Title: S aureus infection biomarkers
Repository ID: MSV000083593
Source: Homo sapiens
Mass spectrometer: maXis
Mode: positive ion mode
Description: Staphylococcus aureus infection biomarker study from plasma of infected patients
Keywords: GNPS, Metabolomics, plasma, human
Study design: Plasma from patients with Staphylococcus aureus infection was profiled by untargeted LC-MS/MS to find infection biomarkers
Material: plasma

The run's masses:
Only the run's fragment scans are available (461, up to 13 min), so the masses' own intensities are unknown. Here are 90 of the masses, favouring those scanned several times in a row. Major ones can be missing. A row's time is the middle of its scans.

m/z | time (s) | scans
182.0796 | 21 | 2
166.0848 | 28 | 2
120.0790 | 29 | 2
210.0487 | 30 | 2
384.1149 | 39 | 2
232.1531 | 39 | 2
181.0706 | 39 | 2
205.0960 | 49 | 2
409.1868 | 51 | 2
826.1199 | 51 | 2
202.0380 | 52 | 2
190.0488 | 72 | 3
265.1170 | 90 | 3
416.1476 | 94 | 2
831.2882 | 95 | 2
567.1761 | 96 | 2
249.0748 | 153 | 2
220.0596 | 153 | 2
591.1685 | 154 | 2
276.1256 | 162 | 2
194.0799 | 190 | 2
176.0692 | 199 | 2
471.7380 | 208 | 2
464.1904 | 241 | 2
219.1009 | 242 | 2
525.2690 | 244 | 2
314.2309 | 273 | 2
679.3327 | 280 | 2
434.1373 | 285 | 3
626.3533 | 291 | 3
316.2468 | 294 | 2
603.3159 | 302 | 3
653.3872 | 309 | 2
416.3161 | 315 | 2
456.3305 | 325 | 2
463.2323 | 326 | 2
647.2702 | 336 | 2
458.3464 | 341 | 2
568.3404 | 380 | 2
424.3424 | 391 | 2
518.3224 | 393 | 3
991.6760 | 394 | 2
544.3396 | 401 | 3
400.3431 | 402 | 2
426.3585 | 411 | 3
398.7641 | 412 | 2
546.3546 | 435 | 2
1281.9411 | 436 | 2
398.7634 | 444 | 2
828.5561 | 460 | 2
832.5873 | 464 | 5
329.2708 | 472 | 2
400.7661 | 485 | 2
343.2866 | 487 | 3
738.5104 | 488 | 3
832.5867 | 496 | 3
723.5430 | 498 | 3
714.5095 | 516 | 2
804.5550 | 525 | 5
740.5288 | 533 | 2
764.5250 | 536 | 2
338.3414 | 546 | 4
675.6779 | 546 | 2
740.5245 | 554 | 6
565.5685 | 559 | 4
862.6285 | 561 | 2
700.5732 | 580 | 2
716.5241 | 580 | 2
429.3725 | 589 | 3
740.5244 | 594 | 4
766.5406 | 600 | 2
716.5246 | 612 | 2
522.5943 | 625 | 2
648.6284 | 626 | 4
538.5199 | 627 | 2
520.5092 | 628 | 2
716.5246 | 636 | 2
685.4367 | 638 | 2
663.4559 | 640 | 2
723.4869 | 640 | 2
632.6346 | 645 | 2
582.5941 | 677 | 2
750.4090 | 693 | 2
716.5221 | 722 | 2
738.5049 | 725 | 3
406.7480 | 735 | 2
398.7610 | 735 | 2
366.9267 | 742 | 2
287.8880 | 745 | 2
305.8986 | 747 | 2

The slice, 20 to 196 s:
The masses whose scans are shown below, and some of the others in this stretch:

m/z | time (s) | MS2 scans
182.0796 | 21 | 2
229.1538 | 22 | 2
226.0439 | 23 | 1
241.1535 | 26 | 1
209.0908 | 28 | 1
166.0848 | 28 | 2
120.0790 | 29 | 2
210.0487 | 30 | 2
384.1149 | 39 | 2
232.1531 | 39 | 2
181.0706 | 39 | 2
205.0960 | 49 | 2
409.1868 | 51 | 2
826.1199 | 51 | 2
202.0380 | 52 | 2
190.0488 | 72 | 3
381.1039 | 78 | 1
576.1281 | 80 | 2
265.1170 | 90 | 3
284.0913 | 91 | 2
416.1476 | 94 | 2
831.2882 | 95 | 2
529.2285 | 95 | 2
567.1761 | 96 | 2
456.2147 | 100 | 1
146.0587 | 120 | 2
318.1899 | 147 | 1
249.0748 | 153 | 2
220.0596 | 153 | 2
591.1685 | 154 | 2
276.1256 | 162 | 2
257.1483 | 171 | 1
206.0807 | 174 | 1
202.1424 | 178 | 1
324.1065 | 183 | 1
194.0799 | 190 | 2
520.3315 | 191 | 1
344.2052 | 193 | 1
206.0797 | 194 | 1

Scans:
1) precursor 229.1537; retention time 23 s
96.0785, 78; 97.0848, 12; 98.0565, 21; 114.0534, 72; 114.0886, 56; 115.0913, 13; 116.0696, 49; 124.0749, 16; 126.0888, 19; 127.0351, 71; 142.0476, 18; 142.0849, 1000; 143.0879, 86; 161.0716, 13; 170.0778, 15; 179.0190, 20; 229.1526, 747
[M]+ of C11H21N2O3; best candidate, uncertain: Tmap, CC(C(=O)N1CCCC1C(=O)[O-])[N+](C)(C)C.
Chance of each structure: 0.69 Tmap, CC(C(=O)N1CCCC1C(=O)[O-])[N+](C)(C)C as [M]+; 0.03 C[N+](C)(C)CCC(=O)N1CCCC1C(=O)O as [M]+ (in silico); 0.28 something else
Annotated peaks: 96.0785: C6H10N+; 114.0534: C5H8NO2+; 116.0696: C5H10NO2+; 142.0849: C7H12NO2+; 229.1526: precursor

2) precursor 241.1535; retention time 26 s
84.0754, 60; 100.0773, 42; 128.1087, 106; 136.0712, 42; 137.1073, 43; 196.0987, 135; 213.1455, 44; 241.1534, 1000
The ion is C12H21N2O3+. A better scan would help confirm this.

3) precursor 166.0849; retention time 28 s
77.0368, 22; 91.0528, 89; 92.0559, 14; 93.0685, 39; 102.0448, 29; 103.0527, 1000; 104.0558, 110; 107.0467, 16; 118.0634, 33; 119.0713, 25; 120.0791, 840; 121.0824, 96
[M+H]+ of C9H11NO2; best candidate, uncertain: Phenylalanine, NC(Cc1ccccc1)C(=O)O. A better scan would help confirm this.
Chance of each structure for C9H11NO2 [M+H]+: 0.59 Phenylalanine, NC(Cc1ccccc1)C(=O)O; 0.41 something else
Annotated peaks: 91.0528: C7H7+; 103.0527: C8H7+; 120.0791: C8H10N+

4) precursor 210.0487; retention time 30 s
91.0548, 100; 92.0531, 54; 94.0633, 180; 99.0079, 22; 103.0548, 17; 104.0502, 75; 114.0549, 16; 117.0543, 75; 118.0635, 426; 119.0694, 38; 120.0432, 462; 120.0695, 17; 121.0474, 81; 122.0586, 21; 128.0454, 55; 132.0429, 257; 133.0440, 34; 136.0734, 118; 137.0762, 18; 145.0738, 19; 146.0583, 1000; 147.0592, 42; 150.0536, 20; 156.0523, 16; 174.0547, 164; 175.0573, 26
Comes out with scan 3, and together they fit one molecule, C9H11NO2, as [M+H]+ there and [M+2Na-H]+ here. Going by this scan only: The ion is C6H9N3NaO4+. This ion alone may not settle the call. Much of the strong signal is not assigned to this ion.

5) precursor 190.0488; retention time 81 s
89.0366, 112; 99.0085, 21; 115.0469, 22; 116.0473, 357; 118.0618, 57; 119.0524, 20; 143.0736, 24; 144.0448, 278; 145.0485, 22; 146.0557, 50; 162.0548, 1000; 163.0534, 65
Likely Kynurenic acid, O=C(O)c1cc(=O)c2ccccc2[nH]1 (C10H7NO3, [M+H]+). Likely class: Quinolines and derivatives.
Chance of each structure for C10H7NO3 [M+H]+: 0.78 Kynurenic acid, O=C(O)c1cc(=O)c2ccccc2[nH]1; 0.05 8-hydroxy-2-quinolinecarboxylic acid, O=C(O)c1ccc2cccc(O)c2n1; 0.17 something else
Annotated peaks: 89.0366: C7H5+; 116.0473: C8H6N+; 144.0448: C9H6NO+; 162.0548: C9H8NO2+

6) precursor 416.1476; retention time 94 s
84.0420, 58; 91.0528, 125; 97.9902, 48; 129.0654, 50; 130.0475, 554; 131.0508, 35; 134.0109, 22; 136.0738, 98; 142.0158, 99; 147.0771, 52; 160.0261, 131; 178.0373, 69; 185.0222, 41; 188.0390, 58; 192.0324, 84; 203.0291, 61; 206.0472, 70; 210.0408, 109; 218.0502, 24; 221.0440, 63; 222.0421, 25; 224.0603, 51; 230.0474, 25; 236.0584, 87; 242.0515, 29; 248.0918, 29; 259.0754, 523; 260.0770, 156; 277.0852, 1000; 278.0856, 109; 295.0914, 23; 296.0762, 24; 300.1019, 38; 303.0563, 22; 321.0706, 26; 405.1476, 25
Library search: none. Candidate ion formulas, none certain: C17H26N3O7S+, score 0.09.

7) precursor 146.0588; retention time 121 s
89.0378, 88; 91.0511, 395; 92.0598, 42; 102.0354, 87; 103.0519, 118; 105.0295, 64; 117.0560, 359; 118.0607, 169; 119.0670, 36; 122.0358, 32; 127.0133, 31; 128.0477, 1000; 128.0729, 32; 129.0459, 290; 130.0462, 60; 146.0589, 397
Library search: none. No formula scored well. Mass differences fit H2O to 128.0477, HNCO to 103.0519.

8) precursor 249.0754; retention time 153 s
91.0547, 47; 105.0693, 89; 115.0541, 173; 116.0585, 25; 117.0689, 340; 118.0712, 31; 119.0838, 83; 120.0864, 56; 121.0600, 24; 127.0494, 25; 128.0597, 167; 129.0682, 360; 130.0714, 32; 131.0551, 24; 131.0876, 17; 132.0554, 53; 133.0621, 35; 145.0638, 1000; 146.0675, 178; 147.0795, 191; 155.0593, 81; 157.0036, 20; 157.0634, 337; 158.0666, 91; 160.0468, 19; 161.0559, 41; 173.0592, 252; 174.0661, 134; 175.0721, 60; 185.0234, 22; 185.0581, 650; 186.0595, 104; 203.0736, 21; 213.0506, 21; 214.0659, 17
C13H13O5+; most likely C13H12O5 as [M+H]+. No structure assigned.
Annotated peaks: 91.0547: C7H7+; 105.0693: C8H9+; 115.0541: C9H7+; 117.0689: C9H9+; 119.0838: C9H11+; 129.0682: C10H9+; 145.0638: C10H9O+; 147.0795: C10H11O+; 157.0634: C11H9O+; 173.0592: C11H9O2+; 185.0581: C12H9O2+

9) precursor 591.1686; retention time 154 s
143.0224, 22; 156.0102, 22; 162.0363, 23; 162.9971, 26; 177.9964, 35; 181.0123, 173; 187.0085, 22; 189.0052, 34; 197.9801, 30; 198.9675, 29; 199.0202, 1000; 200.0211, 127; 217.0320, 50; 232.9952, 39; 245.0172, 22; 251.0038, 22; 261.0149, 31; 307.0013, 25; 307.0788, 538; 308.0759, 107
Best ion formula, uncertain: C26H32NaO14+. Likely class: Organooxygen compounds.
Annotated peaks: 181.0123: C8H5O5+

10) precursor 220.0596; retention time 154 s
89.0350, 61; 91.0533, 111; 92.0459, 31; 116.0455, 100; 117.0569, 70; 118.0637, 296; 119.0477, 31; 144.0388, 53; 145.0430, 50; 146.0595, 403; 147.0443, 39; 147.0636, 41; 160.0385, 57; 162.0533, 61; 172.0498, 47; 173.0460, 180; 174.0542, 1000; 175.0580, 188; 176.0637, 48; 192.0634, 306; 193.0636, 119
C11H10NO4+; most likely C11H9NO4 as [M+H]+. No structure assigned.
Chance of each structure for C11H9NO4 [M+H]+: 0.40 4-hydroxy-8-methoxyquinoline-2-carboxylic acid, COc1cccc2c(O)cc(C(=O)O)nc12; 0.04 2-(8-hydroxy-4-oxo-1H-quinolin-2-yl)acetic acid, O=C(O)Cc1cc(=O)c2cccc(O)c2[nH]1; 0.56 something else
Annotated peaks: 91.0533: C7H7+; 118.0637: C8H8N+; 146.0595: C9H8NO+; 160.0385: C9H6NO2+; 162.0533: C9H8NO2+; 174.0542: C10H8NO2+; 192.0634: C10H10NO3+

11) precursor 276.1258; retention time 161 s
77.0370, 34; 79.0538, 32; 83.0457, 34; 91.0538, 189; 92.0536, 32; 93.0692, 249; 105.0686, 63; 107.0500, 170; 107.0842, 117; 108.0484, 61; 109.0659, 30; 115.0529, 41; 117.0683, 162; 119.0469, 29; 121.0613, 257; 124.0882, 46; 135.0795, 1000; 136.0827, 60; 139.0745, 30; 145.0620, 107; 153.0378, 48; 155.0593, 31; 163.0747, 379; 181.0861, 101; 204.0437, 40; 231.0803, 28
Best ion formula, uncertain: C12H22NO4S+.
Annotated peaks: 91.0538: C7H7+; 93.0692: C7H9+; 105.0686: C8H9+; 107.0842: C8H11+; 115.0529: C9H7+; 117.0683: C9H9+; 135.0795: C9H11O+; 145.0620: C10H9O+; 163.0747: C10H11O2+

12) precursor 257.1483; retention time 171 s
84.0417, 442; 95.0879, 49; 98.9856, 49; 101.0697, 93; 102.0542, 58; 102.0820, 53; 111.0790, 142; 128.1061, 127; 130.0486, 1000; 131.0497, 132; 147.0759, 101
The ion is C12H21N2O4+. A better scan would help confirm this.
Chance of each structure for C12H20N2O4 [M+H]+: 0.14 N(2)-[(2E)-3-methylhex-2-enoyl]-glutamine, CCCC(C)=CC(=O)NC(CCC(N)=O)C(=O)O; 0.05 5-amino-2-(hept-2-enoylamino)-5-oxopentanoic acid, CCCCC=CC(=O)NC(CCC(N)=O)C(=O)O (in silico); 0.81 something else
Annotated peaks: 101.0697: C4H9N2O+; 102.0542: C4H8NO2+; 111.0790: C7H11O+; 128.1061: C7H14NO+; 130.0486: C5H8NO3+; 147.0759: C5H11N2O3+

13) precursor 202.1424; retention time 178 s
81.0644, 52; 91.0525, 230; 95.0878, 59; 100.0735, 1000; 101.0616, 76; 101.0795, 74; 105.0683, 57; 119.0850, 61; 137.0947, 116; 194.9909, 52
C10H20NO3+; most likely C10H19NO3 as [M+H]+. No structure assigned.
Annotated peaks: 91.0525: C7H7+; 100.0735: C5H10NO+; 105.0683: C8H9+; 119.0850: C9H11+; 137.0947: C9H13O+

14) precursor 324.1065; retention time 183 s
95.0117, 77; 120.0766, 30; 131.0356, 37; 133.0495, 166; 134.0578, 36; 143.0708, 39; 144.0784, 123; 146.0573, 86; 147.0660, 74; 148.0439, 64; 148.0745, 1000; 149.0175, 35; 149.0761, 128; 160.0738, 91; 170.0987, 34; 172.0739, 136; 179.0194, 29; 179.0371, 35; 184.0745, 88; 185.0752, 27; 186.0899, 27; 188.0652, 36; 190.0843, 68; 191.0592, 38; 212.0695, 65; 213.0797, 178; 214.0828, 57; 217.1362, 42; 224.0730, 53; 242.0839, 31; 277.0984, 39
C15H18NO7+; most likely C15H17NO7 as [M+H]+. No structure assigned.
Annotated peaks: 95.0117: C5H3O2+; 133.0495: C5H9O4+; 144.0784: C10H10N+; 146.0573: C9H8NO+; 147.0660: C6H11O4+; 148.0745: C9H10NO+; 160.0738: C10H10NO+; 172.0739: C11H10NO+; 190.0843: C11H12NO2+; 212.0695: C13H10NO2+; 224.0730: C7H14NO7+

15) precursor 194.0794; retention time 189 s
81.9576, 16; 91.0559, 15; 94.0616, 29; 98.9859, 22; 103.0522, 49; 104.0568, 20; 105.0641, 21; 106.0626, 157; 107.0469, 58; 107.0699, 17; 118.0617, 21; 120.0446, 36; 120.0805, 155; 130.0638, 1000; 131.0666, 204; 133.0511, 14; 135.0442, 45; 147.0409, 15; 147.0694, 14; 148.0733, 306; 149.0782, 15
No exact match. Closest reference: 2-oxo-1,2,3,4-tetrahydroquinoline-4-carboxylic acid, O=C1CC(C(=O)O)c2ccccc2N1 ([M+H]+ 192.0655), shifted by +2.0157 (+H2). That gives C10H11NO3 ([M+H]+). Treat the relationship as a lead only.
Annotated peaks: 103.0522: C8H7+; 106.0626: C7H8N+; 120.0805: C8H10N+; 130.0638: C9H8N+; 148.0733: C9H10NO+

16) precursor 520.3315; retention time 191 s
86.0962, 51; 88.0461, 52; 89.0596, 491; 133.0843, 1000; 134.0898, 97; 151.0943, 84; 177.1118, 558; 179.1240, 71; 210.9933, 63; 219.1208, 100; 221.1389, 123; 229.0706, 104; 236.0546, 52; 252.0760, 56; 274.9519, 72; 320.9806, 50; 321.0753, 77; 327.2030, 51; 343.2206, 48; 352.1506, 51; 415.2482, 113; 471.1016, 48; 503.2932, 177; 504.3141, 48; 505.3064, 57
Likely undecaethylene glycol, OCCOCCOCCOCCOCCOCCOCCOCCOCCOCCOCCO (C22H46O12, [M+NH4]+). Likely class: Organooxygen compounds.
Chance of each structure for C22H46O12 [M+NH4]+: 0.89 undecaethylene glycol, OCCOCCOCCOCCOCCOCCOCCOCCOCCOCCOCCO; 0.11 something else
Annotated peaks: 89.0596: C4H9O2+ from *CCOCCO; 133.0843: C6H13O3+ from *CCOCCOCCO; 151.0943: C6H15O4+ from *OCCOCCOCCO; 177.1118: C8H17O4+ from *CCOCCOCCOCCO; 219.1208: C10H19O5+; 229.0706: C10H13O6+; 327.2030: C14H31O8+ from *OCCOCCOCCOCCOCCOCCOCCO; 415.2482: C18H39O10+ from *OCCOCCOCCOCCOCCOCCOCCOCCOCCO

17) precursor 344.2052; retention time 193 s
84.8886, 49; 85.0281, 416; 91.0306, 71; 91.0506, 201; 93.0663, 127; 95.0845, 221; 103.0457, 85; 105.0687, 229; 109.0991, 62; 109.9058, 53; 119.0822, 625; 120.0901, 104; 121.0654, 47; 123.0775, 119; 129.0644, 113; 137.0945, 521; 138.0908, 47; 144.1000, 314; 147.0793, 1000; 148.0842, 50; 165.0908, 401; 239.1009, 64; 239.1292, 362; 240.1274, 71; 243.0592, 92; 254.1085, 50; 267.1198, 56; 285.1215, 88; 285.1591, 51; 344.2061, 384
[M+H]+ of CAR 10:2;O2, C17H29NO6 (rule-based lipid annotation). Only the carbons, unsaturation and extra oxygens of the chain are known.
Annotated peaks: 85.0281: C4H5O2+; 95.0845: C7H11+; 105.0687: C8H9+; 109.0991: C8H13+; 121.0654: C8H9O+; 137.0945: C9H13O+; 138.0908: C8H12NO+; 144.1000: C7H14NO2+; 147.0793: C10H11O+; 165.0908: C10H13O2+; 267.1198: C14H19O5+; 344.2061: precursor

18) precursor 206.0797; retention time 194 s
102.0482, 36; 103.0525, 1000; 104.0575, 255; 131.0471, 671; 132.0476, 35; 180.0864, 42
The ion is C11H12NO3+. Likely class: Cinnamic acids and derivatives.
Annotated peaks: 103.0525: C8H7+; 131.0471: C9H7O+

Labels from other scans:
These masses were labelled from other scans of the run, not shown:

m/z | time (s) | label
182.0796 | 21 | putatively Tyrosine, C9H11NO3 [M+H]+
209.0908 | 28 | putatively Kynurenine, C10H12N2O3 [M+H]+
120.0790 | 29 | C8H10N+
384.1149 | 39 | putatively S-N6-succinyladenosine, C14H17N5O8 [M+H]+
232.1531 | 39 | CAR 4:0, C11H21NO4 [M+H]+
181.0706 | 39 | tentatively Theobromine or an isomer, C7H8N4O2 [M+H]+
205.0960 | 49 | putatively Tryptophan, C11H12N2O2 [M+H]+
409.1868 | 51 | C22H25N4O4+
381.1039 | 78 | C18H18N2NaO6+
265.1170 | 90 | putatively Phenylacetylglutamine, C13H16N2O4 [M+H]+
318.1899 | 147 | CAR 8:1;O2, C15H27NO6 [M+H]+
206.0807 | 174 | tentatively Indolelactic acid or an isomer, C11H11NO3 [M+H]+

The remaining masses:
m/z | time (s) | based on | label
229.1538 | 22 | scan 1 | tentatively Tmap, C11H21N2O3 [M]+
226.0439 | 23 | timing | probably [M+2Na-H]+ of the molecule that gives 182.0796 (putatively Tyrosine)
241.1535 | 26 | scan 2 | probably C12H21N2O3+
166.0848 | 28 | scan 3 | tentatively Phenylalanine, C9H11NO2 [M+H]+
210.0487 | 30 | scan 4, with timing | probably C6H9N3NaO4+ (the spectrum may be mixed), though it may just be [M+2Na-H]+ of the molecule that gives 166.0848 (tentatively Phenylalanine)
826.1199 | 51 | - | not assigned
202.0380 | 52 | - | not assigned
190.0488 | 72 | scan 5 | likely Kynurenic acid, C10H7NO3 [M+H]+
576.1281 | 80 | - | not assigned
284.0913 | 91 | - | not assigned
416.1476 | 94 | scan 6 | not assigned
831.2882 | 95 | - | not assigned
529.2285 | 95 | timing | probably [2M+H]+ of the molecule that gives 265.1170 (putatively Phenylacetylglutamine)
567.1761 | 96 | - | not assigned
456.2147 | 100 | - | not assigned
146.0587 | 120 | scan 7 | not assigned
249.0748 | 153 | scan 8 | probably C13H12O5 [M+H]+
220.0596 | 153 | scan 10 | probably C11H9NO4 [M+H]+
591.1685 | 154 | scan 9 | tentatively C26H32NaO14+
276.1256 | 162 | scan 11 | tentatively C12H22NO4S+
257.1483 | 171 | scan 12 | probably C12H21N2O4+
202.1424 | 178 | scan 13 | probably C10H19NO3 [M+H]+
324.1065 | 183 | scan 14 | probably C15H17NO7 [M+H]+
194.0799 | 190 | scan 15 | probably C10H11NO3 [M+H]+
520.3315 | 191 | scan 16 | likely undecaethylene glycol, C22H46O12 [M+NH4]+, usually a lab contaminant
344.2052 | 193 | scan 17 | CAR 10:2;O2, C17H29NO6 [M+H]+
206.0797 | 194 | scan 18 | C11H12NO3+

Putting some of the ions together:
- At 21 s, 2 masses probably come from one molecule, putatively Tyrosine (C9H11NO3): 182.0796 [M+H]+ and 226.0439 [M+2Na-H]+.
- At 90 s, 2 masses probably come from one molecule, putatively Phenylacetylglutamine (C13H16N2O4): 265.1170 [M+H]+ and 529.2285 [2M+H]+.